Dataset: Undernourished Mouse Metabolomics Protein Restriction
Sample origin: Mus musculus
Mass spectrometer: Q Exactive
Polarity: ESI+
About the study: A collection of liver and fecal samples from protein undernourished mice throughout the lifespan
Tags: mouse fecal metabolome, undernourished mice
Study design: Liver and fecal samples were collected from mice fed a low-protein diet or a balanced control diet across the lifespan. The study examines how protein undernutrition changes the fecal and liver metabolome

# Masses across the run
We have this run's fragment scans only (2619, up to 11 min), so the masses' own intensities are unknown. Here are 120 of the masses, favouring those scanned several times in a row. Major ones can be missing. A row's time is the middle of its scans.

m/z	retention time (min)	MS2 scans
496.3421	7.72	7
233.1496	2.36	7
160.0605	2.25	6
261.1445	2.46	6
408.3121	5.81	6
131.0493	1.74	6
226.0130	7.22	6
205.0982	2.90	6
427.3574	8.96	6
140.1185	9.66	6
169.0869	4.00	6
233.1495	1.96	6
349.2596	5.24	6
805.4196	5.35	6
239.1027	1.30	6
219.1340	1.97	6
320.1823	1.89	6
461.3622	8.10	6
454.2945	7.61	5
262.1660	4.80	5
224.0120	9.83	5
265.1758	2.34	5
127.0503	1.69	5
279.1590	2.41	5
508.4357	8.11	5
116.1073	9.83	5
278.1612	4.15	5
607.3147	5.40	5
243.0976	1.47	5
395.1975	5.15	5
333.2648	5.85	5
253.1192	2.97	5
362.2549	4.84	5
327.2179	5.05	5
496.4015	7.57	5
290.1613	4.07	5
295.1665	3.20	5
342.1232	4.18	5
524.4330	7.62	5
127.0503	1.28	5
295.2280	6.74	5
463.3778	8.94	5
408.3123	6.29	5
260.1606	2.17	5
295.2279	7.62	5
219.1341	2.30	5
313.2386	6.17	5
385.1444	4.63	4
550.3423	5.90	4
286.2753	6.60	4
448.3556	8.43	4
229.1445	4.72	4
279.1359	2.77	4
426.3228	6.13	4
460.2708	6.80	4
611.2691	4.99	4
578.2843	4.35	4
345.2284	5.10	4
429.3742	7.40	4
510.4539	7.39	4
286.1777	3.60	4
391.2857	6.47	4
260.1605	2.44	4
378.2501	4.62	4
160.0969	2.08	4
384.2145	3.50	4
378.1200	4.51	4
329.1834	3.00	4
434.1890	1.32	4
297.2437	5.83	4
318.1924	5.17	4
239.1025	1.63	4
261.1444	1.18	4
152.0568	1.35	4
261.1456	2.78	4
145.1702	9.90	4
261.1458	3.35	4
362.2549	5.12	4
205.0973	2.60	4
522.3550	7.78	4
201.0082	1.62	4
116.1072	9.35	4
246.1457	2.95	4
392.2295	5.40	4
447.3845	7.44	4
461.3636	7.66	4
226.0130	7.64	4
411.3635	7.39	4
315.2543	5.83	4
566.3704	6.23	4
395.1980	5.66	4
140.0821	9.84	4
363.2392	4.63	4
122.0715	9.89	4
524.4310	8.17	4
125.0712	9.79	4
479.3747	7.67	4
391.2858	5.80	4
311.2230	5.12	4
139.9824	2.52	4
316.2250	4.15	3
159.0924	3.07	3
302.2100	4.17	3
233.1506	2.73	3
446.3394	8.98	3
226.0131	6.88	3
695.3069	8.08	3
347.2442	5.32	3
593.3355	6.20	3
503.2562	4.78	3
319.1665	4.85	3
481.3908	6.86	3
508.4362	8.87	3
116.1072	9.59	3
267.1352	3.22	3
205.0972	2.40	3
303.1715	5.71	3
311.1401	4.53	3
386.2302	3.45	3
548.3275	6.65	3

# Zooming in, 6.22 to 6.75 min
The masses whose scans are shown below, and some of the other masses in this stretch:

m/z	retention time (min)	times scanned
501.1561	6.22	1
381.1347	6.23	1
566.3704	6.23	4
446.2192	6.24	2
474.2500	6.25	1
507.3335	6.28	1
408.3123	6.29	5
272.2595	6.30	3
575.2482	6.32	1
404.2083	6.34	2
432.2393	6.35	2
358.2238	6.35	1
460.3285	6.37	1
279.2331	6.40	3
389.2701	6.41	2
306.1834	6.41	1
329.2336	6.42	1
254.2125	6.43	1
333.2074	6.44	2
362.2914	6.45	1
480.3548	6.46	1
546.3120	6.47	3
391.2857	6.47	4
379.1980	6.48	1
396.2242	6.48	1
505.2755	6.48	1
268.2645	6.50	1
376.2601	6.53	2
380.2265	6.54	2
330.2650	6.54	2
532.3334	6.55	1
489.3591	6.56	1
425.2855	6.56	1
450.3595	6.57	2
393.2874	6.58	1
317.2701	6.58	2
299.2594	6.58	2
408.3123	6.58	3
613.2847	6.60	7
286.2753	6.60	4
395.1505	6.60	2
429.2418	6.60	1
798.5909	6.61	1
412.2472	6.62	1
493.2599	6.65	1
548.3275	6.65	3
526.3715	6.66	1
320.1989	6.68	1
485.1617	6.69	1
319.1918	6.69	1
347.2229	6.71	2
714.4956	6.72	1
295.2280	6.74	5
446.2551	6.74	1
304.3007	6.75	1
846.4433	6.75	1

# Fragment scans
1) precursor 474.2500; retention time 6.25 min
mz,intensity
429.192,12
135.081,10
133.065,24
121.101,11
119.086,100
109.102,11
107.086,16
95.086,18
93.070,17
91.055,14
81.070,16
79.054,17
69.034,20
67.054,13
Tentative composition C26H36NO7+. This scan alone may not settle the call. (p = 0.69).
Peak formulas, by exact mass:
429.192 C24H29O7+ loss of C2H7N
135.081 C9H11O+
133.065 C9H9O+
121.101 C9H13+
119.086 C9H11+
109.102 C8H13+
107.086 C8H11+
95.086 C7H11+
93.070 C7H9+
91.055 C7H7+
81.070 C6H9+
79.054 C6H7+
69.034 C4H5O+
67.054 C5H7+

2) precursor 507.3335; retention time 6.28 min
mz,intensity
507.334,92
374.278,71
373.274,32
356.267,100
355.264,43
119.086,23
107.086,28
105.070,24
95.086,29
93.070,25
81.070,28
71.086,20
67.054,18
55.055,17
Fragments with one fitting formula: 119.086 C9H11+, 107.086 C8H11+, 105.070 C8H9+, 93.070 C7H9+, 81.070 C6H9+, 71.086 C5H11+, 67.054 C5H7+, 55.055 C4H7+. Formula: undetermined. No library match.

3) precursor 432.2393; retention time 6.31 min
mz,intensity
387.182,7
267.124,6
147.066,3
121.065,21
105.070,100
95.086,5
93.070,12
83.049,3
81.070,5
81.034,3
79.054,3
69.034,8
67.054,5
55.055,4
Ion C24H34NO6+, likely [M+NH4]+ of C24H30O6; structure open. This scan alone may not settle the call. (p = 0.78).
Peak formulas, by exact mass:
387.182 C22H27O6+ loss of C2H7N
267.124 C14H19O5+
121.065 C8H9O+
105.070 C8H9+
95.086 C7H11+
93.070 C7H9+
81.070 C6H9+
69.034 C4H5O+
67.054 C5H7+
Structure candidates for C24H30O6 [M+NH4]+, most likely first:
Dimethyldibenzylidene sorbitol, Cc1ccc(C2OC3COC(c4ccc(C)c(C)c4)OC3C(C(O)CO)O2)cc1C (8%)
Cc1ccc(C2OC3COC(c4ccc(C(C)C)cc4)OC3C(C(O)CO)O2)cc1 (in silico) (6%)
Cc1ccc(C2OC3COC(c4ccc(C)cc4C)OC3C(C(O)CO)O2)c(C)c1 (4%)
CCc1ccc(C2OC3COC(c4ccc(CC)cc4)OC3C(C(O)CO)O2)cc1 (3%)
not listed (79%)

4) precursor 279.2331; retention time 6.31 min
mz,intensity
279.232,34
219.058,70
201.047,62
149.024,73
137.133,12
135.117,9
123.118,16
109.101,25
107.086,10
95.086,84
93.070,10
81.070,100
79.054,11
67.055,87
Ion formula C18H31O2+; adduct and structure open. (p = 0.93). Class: Fatty Acyls. This scan alone may not settle the call.
Peak formulas, by exact mass:
279.232 precursor
137.133 C10H17+
135.117 C10H15+
123.118 C9H15+
109.101 C8H13+
107.086 C8H11+
95.086 C7H11+
93.070 C7H9+
81.070 C6H9+
79.054 C6H7+
67.055 C5H7+

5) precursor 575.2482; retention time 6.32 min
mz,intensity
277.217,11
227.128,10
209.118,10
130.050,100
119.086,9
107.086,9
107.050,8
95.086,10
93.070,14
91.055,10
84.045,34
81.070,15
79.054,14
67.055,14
Fragments with one fitting formula: 130.050 C5H8NO3+, 119.086 C9H11+, 107.086 C8H11+, 93.070 C7H9+, 91.055 C7H7+, 84.045 C4H6NO+, 81.070 C6H9+, 79.054 C6H7+, 67.055 C5H7+. Formula: undetermined. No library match.

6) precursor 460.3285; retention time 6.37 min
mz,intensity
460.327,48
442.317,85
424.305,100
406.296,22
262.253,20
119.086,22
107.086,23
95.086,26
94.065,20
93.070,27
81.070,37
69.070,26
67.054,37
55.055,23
Ion formula C24H46NO7+; adduct and structure open. (p = 0.94).
Peak formulas, by exact mass:
460.327 precursor
442.317 C24H44NO6+ loss of H2O
424.305 C24H42NO5+ loss of 2 H2O
406.296 C24H40NO4+ loss of 3 H2O
262.253 C18H32N+
119.086 C9H11+
107.086 C8H11+
95.086 C7H11+
94.065 C6H8N+
93.070 C7H9+
81.070 C6H9+
69.070 C5H9+
67.054 C5H7+
55.055 C4H7+

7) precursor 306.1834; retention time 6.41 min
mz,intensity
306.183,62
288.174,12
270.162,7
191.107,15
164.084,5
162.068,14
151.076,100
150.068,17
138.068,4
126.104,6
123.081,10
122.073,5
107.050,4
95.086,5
Mass differences fit H2O to 288.174. Tentative formulas, best first: C16H24N3O3+ 0.67. If right, neutral C16H23N3O3, [M+H]+. Assuming C16H24N3O3+: fragment formulas: 288.174 C16H22N3O2+, 270.162 C16H20N3O+, 191.107 C12H15O2+, 151.076 C9H11O2+, 123.081 C8H11O+, 95.086 C7H11+. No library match.

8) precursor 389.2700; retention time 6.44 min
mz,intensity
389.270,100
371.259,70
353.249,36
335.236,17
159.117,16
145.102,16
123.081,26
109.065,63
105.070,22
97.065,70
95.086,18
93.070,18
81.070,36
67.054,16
Tentatively 12beta-Hydroxy-3-oxochol-4-en-24-oic Acid, CC(CCC(=O)O)C1CCC2C3CCC4=CC(=O)CCC4(C)C3CC(O)C12C or a related isomer (C24H36O4, [M+H]+). (p = 0.51). Class: Steroids and steroid derivatives.
Peak formulas, by exact mass:
389.270 precursor
371.259 C24H35O3+ loss of H2O
353.249 C24H33O2+ loss of 2 H2O
335.236 C24H31O+ loss of 3 H2O
159.117 C12H15+
145.102 C11H13+
123.081 C8H11O+
109.065 C7H9O+
105.070 C8H9+
97.065 C6H9O+
95.086 C7H11+
93.070 C7H9+
81.070 C6H9+
67.054 C5H7+
Structure candidates for C24H36O4 [M+H]+, most likely first:
12beta-Hydroxy-3-oxochol-4-en-24-oic Acid, CC(CCC(=O)O)C1CCC2C3CCC4=CC(=O)CCC4(C)C3CC(O)C12C (34%)
7alpha-hydroxy-3-oxochol-4-en-24-oate, CC(CCC(=O)O)C1CCC2C3C(O)CC4=CC(=O)CCC4(C)C3CCC12C (9%)
CC(CCC(=O)O)C1CCC2C3CCC4=CC(=O)CCC4(C)C3(O)CCC12C (6%)
6beta-Hydroxy-3-oxochol-4-en-24-oic Acid, CC(CCC(=O)O)C1CCC2C3CC(O)C4=CC(=O)CCC4(C)C3CCC12C (6%)
not listed (45%)

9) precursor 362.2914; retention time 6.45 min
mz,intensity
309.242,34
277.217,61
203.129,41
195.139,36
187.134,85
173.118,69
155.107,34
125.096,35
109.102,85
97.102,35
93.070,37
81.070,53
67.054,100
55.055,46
Ion C19H40NO5+, likely [M+NH4]+ of C19H36O5; structure open. (p = 0.99). Class: Fatty Acyls.
Peak formulas, by exact mass:
309.242 C19H33O3+ loss of 2 H2O + NH3
277.217 C18H29O2+
203.129 C10H19O4+
195.139 C12H19O2+
187.134 C10H19O3+
173.118 C9H17O3+
155.107 C9H15O2+
125.096 C8H13O+
109.102 C8H13+
97.102 C7H13+
93.070 C7H9+
81.070 C6H9+
67.054 C5H7+
55.055 C4H7+

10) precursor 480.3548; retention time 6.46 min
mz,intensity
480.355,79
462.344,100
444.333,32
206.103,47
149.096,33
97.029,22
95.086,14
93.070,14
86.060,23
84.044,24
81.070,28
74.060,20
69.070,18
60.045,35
Ion C24H50NO8+, likely [M+H]+ of C24H49NO8; structure open. (p = 0.97).
Peak formulas, by exact mass:
480.355 precursor
462.344 C24H48NO7+ loss of H2O
444.333 C24H46NO6+ loss of 2 H2O
206.103 C8H16NO5+
149.096 C10H13O+
97.029 C5H5O2+
95.086 C7H11+
93.070 C7H9+
86.060 C4H8NO+
84.044 C4H6NO+
81.070 C6H9+
74.060 C3H8NO+
69.070 C5H9+
60.045 C2H6NO+

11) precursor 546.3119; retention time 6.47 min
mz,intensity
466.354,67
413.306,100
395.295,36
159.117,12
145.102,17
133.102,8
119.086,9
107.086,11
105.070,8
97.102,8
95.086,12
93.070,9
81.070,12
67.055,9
Ion formula C27H48NO8S+; adduct and structure open. (p = 0.97). Class: Steroids and steroid derivatives.
Peak formulas, by exact mass:
466.354 C27H48NO5+ loss of SO3
413.306 C24H45O3S+
159.117 C12H15+
145.102 C11H13+
133.102 C10H13+
119.086 C9H11+
107.086 C8H11+
105.070 C8H9+
97.102 C7H13+
95.086 C7H11+
93.070 C7H9+
81.070 C6H9+
67.055 C5H7+

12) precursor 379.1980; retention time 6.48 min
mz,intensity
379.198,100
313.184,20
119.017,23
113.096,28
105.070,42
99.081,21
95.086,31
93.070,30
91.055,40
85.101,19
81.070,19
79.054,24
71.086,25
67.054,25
Tentative formulas, best first: C17H31O9+ 0.76; C21H31O4S+ 0.16. If right, neutral C17H30O9, [M+H]+. Assuming C17H31O9+: fragments: 313.184 C13H29O8+, 113.096 C7H13O+, 105.070 C8H9+, 99.081 C6H11O+, 95.086 C7H11+, 93.070 C7H9+, 91.055 C7H7+, 85.101 C6H13+, 81.070 C6H9+, 79.054 C6H7+, 71.086 C5H11+, 67.054 C5H7+. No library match.

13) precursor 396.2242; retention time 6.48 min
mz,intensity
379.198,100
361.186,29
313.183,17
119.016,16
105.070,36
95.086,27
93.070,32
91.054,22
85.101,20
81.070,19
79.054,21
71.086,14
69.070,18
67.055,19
Mass differences fit NH3 to 379.198, H2O + NH3 to 361.186. Tentative formulas, best first: C17H34NO9+ 0.67; C18H38NO4S2+ 0.23; C21H34NO4S+ 0.10. If right, neutral C17H30O9, [M+NH4]+. Assuming C17H34NO9+: assigned ions: 379.198 C17H31O9+, 361.186 C17H29O8+, 105.070 C8H9+, 95.086 C7H11+, 93.070 C7H9+, 91.054 C7H7+, 85.101 C6H13+, 81.070 C6H9+, 79.054 C6H7+, 71.086 C5H11+, 69.070 C5H9+, 67.055 C5H7+. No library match.

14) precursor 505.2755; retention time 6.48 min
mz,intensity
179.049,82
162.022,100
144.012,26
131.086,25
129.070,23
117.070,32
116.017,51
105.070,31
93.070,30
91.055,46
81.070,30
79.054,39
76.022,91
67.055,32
Fragments with one fitting formula: 131.086 C10H11+, 129.070 C10H9+, 117.070 C9H9+, 105.070 C8H9+, 93.070 C7H9+, 91.055 C7H7+, 81.070 C6H9+, 79.054 C6H7+, 67.055 C5H7+. Formula: undetermined. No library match. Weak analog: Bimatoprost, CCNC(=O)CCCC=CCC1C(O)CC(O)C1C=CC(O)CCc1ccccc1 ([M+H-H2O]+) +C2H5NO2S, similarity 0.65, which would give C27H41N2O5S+.

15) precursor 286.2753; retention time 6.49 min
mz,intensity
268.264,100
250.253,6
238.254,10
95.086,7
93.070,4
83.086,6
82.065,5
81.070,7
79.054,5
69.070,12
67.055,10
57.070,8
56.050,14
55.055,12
Ion C17H36NO2+, likely [M+H]+ of C17H35NO2; structure open. (p = 0.96). Class: Organooxygen compounds.
Peak formulas, by exact mass:
268.264 C17H34NO+ loss of H2O
250.253 C17H32N+ loss of 2 H2O
238.254 C16H32N+ loss of CH4O2
95.086 C7H11+
93.070 C7H9+
83.086 C6H11+
82.065 C5H8N+
81.070 C6H9+
79.054 C6H7+
69.070 C5H9+
67.055 C5H7+
57.070 C4H9+
56.050 C3H6N+
55.055 C4H7+

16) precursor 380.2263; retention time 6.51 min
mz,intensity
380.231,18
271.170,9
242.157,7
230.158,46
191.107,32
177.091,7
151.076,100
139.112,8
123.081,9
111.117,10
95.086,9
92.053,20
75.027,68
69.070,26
Ion C21H34NO3S+, likely [M+H]+ of C21H33NO3S; structure open. (p = 0.98). Class: Benzopyrans.
Peak formulas, by exact mass:
271.170 C18H23O2+
242.157 C13H24NOS+
230.158 C12H24NOS+
191.107 C12H15O2+
177.091 C11H13O2+
151.076 C9H11O2+
139.112 C9H15O+
123.081 C8H11O+
111.117 C8H15+
95.086 C7H11+
92.053 C3H10NS+
75.027 C3H7S+
69.070 C5H9+
Structure candidates for C21H33NO3S [M+H]+, most likely first:
CSCCNC(=O)C(C)CCCC1(C)CCc2cc(O)c(C)c(C)c2O1 (in silico) (21%)
not listed (79%)

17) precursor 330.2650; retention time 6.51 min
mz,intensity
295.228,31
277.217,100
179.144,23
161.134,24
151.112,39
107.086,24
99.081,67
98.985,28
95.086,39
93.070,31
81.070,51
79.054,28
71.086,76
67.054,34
Ion C18H36NO4+, likely [M+NH4]+ of C18H32O4; structure open. (p = 0.97).
Peak formulas, by exact mass:
295.228 C18H31O3+ loss of H2O + NH3
277.217 C18H29O2+ loss of 2 H2O + NH3
179.144 C12H19O+
161.134 C12H17+
151.112 C10H15O+
107.086 C8H11+
99.081 C6H11O+
95.086 C7H11+
93.070 C7H9+
81.070 C6H9+
79.054 C6H7+
71.086 C5H11+
67.054 C5H7+

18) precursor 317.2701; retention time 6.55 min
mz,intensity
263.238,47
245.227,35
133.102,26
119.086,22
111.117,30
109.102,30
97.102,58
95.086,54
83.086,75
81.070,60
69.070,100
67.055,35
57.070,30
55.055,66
C18H36O4, [M+H]+: 9,10-Dihydroxystearic acid or an isomer (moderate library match). CCCCCCCCC(O)C(O)CCCCCCCC(=O)O In shorthand, FA 18:0;O2. The spectrum does not place double bonds or branches. (Fatty Acyls).
Peak formulas, by exact mass:
263.238 C18H31O+ loss of 3 H2O
109.102 C8H13+
97.102 C7H13+
95.086 C7H11+
83.086 C6H11+
81.070 C6H9+
69.070 C5H9+
67.055 C5H7+
57.070 C4H9+
55.055 C4H7+

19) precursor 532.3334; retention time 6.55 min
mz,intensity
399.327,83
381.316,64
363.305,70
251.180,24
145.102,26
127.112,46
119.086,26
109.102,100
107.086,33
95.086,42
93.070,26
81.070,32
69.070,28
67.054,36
Tentative composition C27H50NO7S+. (p = 0.54).
Peak formulas, by exact mass:
399.327 C24H47O2S+
251.180 C19H23+
145.102 C11H13+
127.112 C8H15O+
119.086 C9H11+
109.102 C8H13+
107.086 C8H11+
95.086 C7H11+
93.070 C7H9+
81.070 C6H9+
69.070 C5H9+
67.054 C5H7+

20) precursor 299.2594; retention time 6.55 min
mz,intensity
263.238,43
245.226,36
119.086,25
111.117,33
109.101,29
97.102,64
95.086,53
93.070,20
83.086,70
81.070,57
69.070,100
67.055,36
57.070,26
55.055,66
Appears at about the same time as scan 18, and the two masses fit one molecule, C18H36O4, as [M+H]+ there and [M+H-H2O]+ here. The ion is then C18H35O3+.
Peak formulas, by exact mass:
263.238 C18H31O+ loss of 2 H2O
245.226 C18H29+ loss of 3 H2O
119.086 C9H11+
111.117 C8H15+
109.101 C8H13+
97.102 C7H13+
95.086 C7H11+
93.070 C7H9+
83.086 C6H11+
81.070 C6H9+
69.070 C5H9+
67.055 C5H7+
57.070 C4H9+
55.055 C4H7+

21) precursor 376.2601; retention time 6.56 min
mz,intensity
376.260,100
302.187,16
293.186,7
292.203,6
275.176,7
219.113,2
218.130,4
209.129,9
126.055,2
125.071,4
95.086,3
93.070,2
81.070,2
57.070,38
Tentative formulas, best first: C21H34N3O3+ 0.82. If right, neutral C21H33N3O3, [M+H]+. Assuming C21H34N3O3+: assigned product ions: 302.187 C17H24N3O2+, 293.186 C16H25N2O3+, 292.203 C16H26N3O2+, 275.176 C16H23N2O2+, 219.113 C12H15N2O2+, 218.130 C12H16N3O+, 209.129 C11H17N2O2+, 126.055 C6H8NO2+, 125.071 C6H9N2O+, 95.086 C7H11+, 93.070 C7H9+, 81.070 C6H9+, 57.070 C4H9+. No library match.

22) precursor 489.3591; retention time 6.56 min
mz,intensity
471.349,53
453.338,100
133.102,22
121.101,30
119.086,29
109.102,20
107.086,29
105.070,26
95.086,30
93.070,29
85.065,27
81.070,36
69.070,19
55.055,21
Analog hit: 2alpha,3beta,12alpha,21,24(R),25-Hexahydroxylanost-8-ene | CC(C)(O)C(O)CCC(CO)C1CCC2(C)C3=C(CC(O)C12C)C1(C)CC(O)C(O)C(C)(C)C1CC3 | [M+H-H2O]+ | delta -2.0157 | -H2. That gives C30H49O5+. The formula is firmer than the structure.
Peak formulas, by exact mass:
471.349 C30H47O4+ loss of H2O
453.338 C30H45O3+ loss of 2 H2O
133.102 C10H13+
121.101 C9H13+
119.086 C9H11+
109.102 C8H13+
107.086 C8H11+
105.070 C8H9+
95.086 C7H11+
93.070 C7H9+
81.070 C6H9+
69.070 C5H9+
55.055 C4H7+

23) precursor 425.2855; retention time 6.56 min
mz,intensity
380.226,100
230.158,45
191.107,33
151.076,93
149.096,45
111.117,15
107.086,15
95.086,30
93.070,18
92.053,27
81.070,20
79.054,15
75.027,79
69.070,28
Mass differences fit C2H7N to 380.226. Fragments with one fitting formula: 111.117 C8H15+, 107.086 C8H11+, 95.086 C7H11+, 93.070 C7H9+, 81.070 C6H9+, 69.070 C5H9+. Tentative formulas, best first: C23H41N2O3S+ 0.17. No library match.

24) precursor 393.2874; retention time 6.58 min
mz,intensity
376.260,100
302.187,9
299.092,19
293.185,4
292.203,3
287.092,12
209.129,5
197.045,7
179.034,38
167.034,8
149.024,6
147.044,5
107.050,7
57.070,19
[M+NH4]+ of C21H33N3O3, probably CC(C)(C)C(=O)Nc1cc(NC(=O)C(C)(C)C)cc(NC(=O)C(C)(C)C)c1. (p = 0.75).
Peak formulas, by exact mass:
376.260 C21H34N3O3+ loss of NH3
209.129 C11H17N2O2+
149.024 C8H5O3+
147.044 C9H7O2+
107.050 C7H7O+
57.070 C4H9+ (piece *C(C)(C)C)
Structure candidates for C21H33N3O3 [M+NH4]+, most likely first:
CC(C)(C)C(=O)Nc1cc(NC(=O)C(C)(C)C)cc(NC(=O)C(C)(C)C)c1 (75%)
not listed (25%)

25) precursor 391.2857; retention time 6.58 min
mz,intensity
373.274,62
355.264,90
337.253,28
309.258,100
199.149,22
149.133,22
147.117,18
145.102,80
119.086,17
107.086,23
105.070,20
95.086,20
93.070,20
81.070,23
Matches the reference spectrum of 12-Ketolithocholic acid. Formula C24H38O4, ion [M+H]+, structure CC(CCC(=O)O)C1CCC2C3CCC4CC(O)CCC4(C)C3CC(=O)C12C. Belongs to Lipids and lipid-like molecules > Steroids and steroid derivatives.
Peak formulas, by exact mass:
373.274 C24H37O3+ loss of H2O
355.264 C24H35O2+ loss of 2 H2O
337.253 C24H33O+ loss of 3 H2O
309.258 C23H33+
199.149 C15H19+
149.133 C11H17+
147.117 C11H15+
145.102 C11H13+
119.086 C9H11+
107.086 C8H11+
105.070 C8H9+
95.086 C7H11+
93.070 C7H9+
81.070 C6H9+

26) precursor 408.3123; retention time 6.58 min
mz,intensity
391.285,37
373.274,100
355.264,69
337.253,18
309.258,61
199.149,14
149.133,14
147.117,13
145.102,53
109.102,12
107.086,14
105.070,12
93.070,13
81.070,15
Neutral formula C24H38O4 ([M+NH4]+); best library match 12-Ketolithocholic acid, SMILES CC(CCC(=O)O)C1CCC2C3CCC4CC(O)CCC4(C)C3CC(=O)C12C. Belongs to Steroids and steroid derivatives.
Peak formulas, by exact mass:
391.285 C24H39O4+ loss of NH3
373.274 C24H37O3+ loss of H2O + NH3
355.264 C24H35O2+ loss of 2 H2O + NH3
337.253 C24H33O+
309.258 C23H33+
199.149 C15H19+
149.133 C11H17+
147.117 C11H15+
145.102 C11H13+
109.102 C8H13+
107.086 C8H11+
105.070 C8H9+
93.070 C7H9+
81.070 C6H9+

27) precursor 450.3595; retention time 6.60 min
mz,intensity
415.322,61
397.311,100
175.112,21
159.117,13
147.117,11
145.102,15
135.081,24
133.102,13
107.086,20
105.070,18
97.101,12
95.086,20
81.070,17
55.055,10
Ion C27H48NO4+, likely [M+NH4]+ of C27H44O4; structure open. (p = 0.95). Class: Steroids and steroid derivatives.
Peak formulas, by exact mass:
415.322 C27H43O3+ loss of H2O + NH3
397.311 C27H41O2+ loss of 2 H2O + NH3
175.112 C12H15O+
159.117 C12H15+
147.117 C11H15+
145.102 C11H13+
135.081 C9H11O+
133.102 C10H13+
107.086 C8H11+
105.070 C8H9+
97.101 C7H13+
95.086 C7H11+
81.070 C6H9+
55.055 C4H7+

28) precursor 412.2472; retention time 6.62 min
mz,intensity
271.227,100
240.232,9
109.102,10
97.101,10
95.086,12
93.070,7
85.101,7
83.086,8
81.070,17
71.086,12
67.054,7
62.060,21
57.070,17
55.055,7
lysophosphatidylethanolamine; LPE 13:0; C18H38NO7P; [M+H]+.
Peak formulas, by exact mass:
271.227 C16H31O3+
240.232 C15H30NO+
109.102 C8H13+
97.101 C7H13+
95.086 C7H11+
93.070 C7H9+
85.101 C6H13+
83.086 C6H11+
81.070 C6H9+
71.086 C5H11+
67.054 C5H7+
62.060 C2H8NO+
57.070 C4H9+
55.055 C4H7+

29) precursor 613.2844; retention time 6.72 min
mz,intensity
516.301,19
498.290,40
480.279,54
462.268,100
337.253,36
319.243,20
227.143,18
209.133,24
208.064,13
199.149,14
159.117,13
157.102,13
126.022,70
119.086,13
Tentatively 3-Sulfocholyltaurine, CC(CCC(=O)NCCS(=O)(=O)O)C1CCC2C3C(O)CC4CC(OS(=O)(=O)O)CCC4(C)C3CC(O)C12C or a related isomer (C26H45NO10S2, [M+NH4]+). (p = 0.52). Class: Steroids and steroid derivatives.
Peak formulas, by exact mass:
516.301 C26H46NO7S+ loss of H3NO3S
498.290 C23H48NO6S2+
227.143 C16H19O+
208.064 C7H14NO4S+
199.149 C15H19+
159.117 C12H15+
157.102 C12H13+
126.022 C2H8NO3S+
119.086 C9H11+
Structure candidates for C26H45NO10S2 [M+NH4]+, most likely first:
3-Sulfocholyltaurine, CC(CCC(=O)NCCS(=O)(=O)O)C1CCC2C3C(O)CC4CC(OS(=O)(=O)O)CCC4(C)C3CC(O)C12C (26%)
CC(CCC(=O)NCCS(=O)(=O)O)C1CCC2C3C(OS(=O)(=O)O)CC4CC(O)CCC4(C)C3CC(O)C12C (16%)
not listed (58%)

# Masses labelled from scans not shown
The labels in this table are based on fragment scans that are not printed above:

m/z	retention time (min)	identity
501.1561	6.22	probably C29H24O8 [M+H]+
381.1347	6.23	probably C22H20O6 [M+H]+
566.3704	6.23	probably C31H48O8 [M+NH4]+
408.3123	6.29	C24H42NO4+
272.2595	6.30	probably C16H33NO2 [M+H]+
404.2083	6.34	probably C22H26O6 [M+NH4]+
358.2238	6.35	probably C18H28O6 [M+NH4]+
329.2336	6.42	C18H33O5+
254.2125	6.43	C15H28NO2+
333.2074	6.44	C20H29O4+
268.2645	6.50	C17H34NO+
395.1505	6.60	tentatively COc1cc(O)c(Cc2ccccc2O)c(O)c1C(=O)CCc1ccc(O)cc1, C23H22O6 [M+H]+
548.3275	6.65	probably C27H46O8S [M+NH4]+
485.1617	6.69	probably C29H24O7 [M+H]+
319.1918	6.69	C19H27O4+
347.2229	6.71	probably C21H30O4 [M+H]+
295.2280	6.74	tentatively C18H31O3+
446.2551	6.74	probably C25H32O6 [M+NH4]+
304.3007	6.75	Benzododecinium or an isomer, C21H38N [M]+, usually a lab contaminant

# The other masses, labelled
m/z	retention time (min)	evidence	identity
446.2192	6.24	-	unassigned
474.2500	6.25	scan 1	tentatively C26H36NO7+
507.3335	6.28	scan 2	unassigned
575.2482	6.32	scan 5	unassigned
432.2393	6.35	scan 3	probably C24H30O6 [M+NH4]+
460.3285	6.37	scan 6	C24H46NO7+
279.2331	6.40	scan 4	probably C18H31O2+
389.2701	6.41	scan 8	tentatively 12beta-Hydroxy-3-oxochol-4-en-24-oic Acid or an isomer, C24H36O4 [M+H]+
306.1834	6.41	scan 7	unassigned
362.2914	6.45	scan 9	probably C19H36O5 [M+NH4]+
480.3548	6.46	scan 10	probably C24H49NO8 [M+H]+
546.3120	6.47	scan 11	C27H48NO8S+
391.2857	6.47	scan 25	putatively 12-Ketolithocholic acid, C24H38O4 [M+H]+
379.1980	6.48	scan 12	unassigned
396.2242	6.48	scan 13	unassigned
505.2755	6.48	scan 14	unassigned
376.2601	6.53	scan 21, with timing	probably [M+H]+ of the molecule that gives 393.2874 (C21H33N3O3), usually a lab contaminant
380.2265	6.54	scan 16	probably C21H33NO3S [M+H]+
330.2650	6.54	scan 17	probably C18H32O4 [M+NH4]+
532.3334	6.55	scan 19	tentatively C27H50NO7S+
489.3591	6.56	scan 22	C30H49O5+
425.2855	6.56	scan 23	unassigned
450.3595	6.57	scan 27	probably C27H44O4 [M+NH4]+
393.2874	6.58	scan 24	likely CC(C)(C)C(=O)Nc1cc(NC(=O)C(C)(C)C)cc(NC(=O)C(C)(C)C)c1, C21H33N3O3 [M+NH4]+, usually a lab contaminant
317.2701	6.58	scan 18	tentatively 9,10-Dihydroxystearic acid or an isomer, C18H36O4 [M+H]+
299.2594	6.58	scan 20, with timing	probably [M+H-H2O]+ of the molecule that gives 317.2701 (tentatively 9,10-Dihydroxystearic acid or an isomer)
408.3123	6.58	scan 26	putatively 12-Ketolithocholic acid, C24H38O4 [M+NH4]+
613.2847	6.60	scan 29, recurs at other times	tentatively 3-Sulfocholyltaurine or an isomer, C26H45NO10S2 [M+NH4]+ (perhaps background, or a peak's tail)
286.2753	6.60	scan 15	probably C17H35NO2 [M+H]+
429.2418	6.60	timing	probably [M+K]+ of the molecule that gives 408.3123 (putatively 12-Ketolithocholic acid)
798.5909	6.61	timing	probably [2M+NH4]+ of the molecule that gives 408.3123 (putatively 12-Ketolithocholic acid)
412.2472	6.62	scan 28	LPE 13:0, C18H38NO7P [M+H]+
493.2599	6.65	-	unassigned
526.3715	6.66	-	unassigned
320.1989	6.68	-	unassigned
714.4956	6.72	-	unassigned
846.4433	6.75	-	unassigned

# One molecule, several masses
- At 6.58 min, 2 masses probably come from one molecule, likely CC(C)(C)C(=O)Nc1cc(NC(=O)C(C)(C)C)cc(NC(=O)C(C)(C)C)c1 (C21H33N3O3), usually a lab contaminant: 393.2874 [M+NH4]+ and 376.2601 [M+H]+.
- At 6.58 min, 2 masses probably come from one molecule, tentatively 9,10-Dihydroxystearic acid or an isomer (C18H36O4): 317.2701 [M+H]+ and 299.2594 [M+H-H2O]+.
- At 6.58 min, 3 masses probably come from one molecule, putatively 12-Ketolithocholic acid (C24H38O4): 408.3123 [M+NH4]+, 429.2418 [M+K]+ and 798.5909 [2M+NH4]+.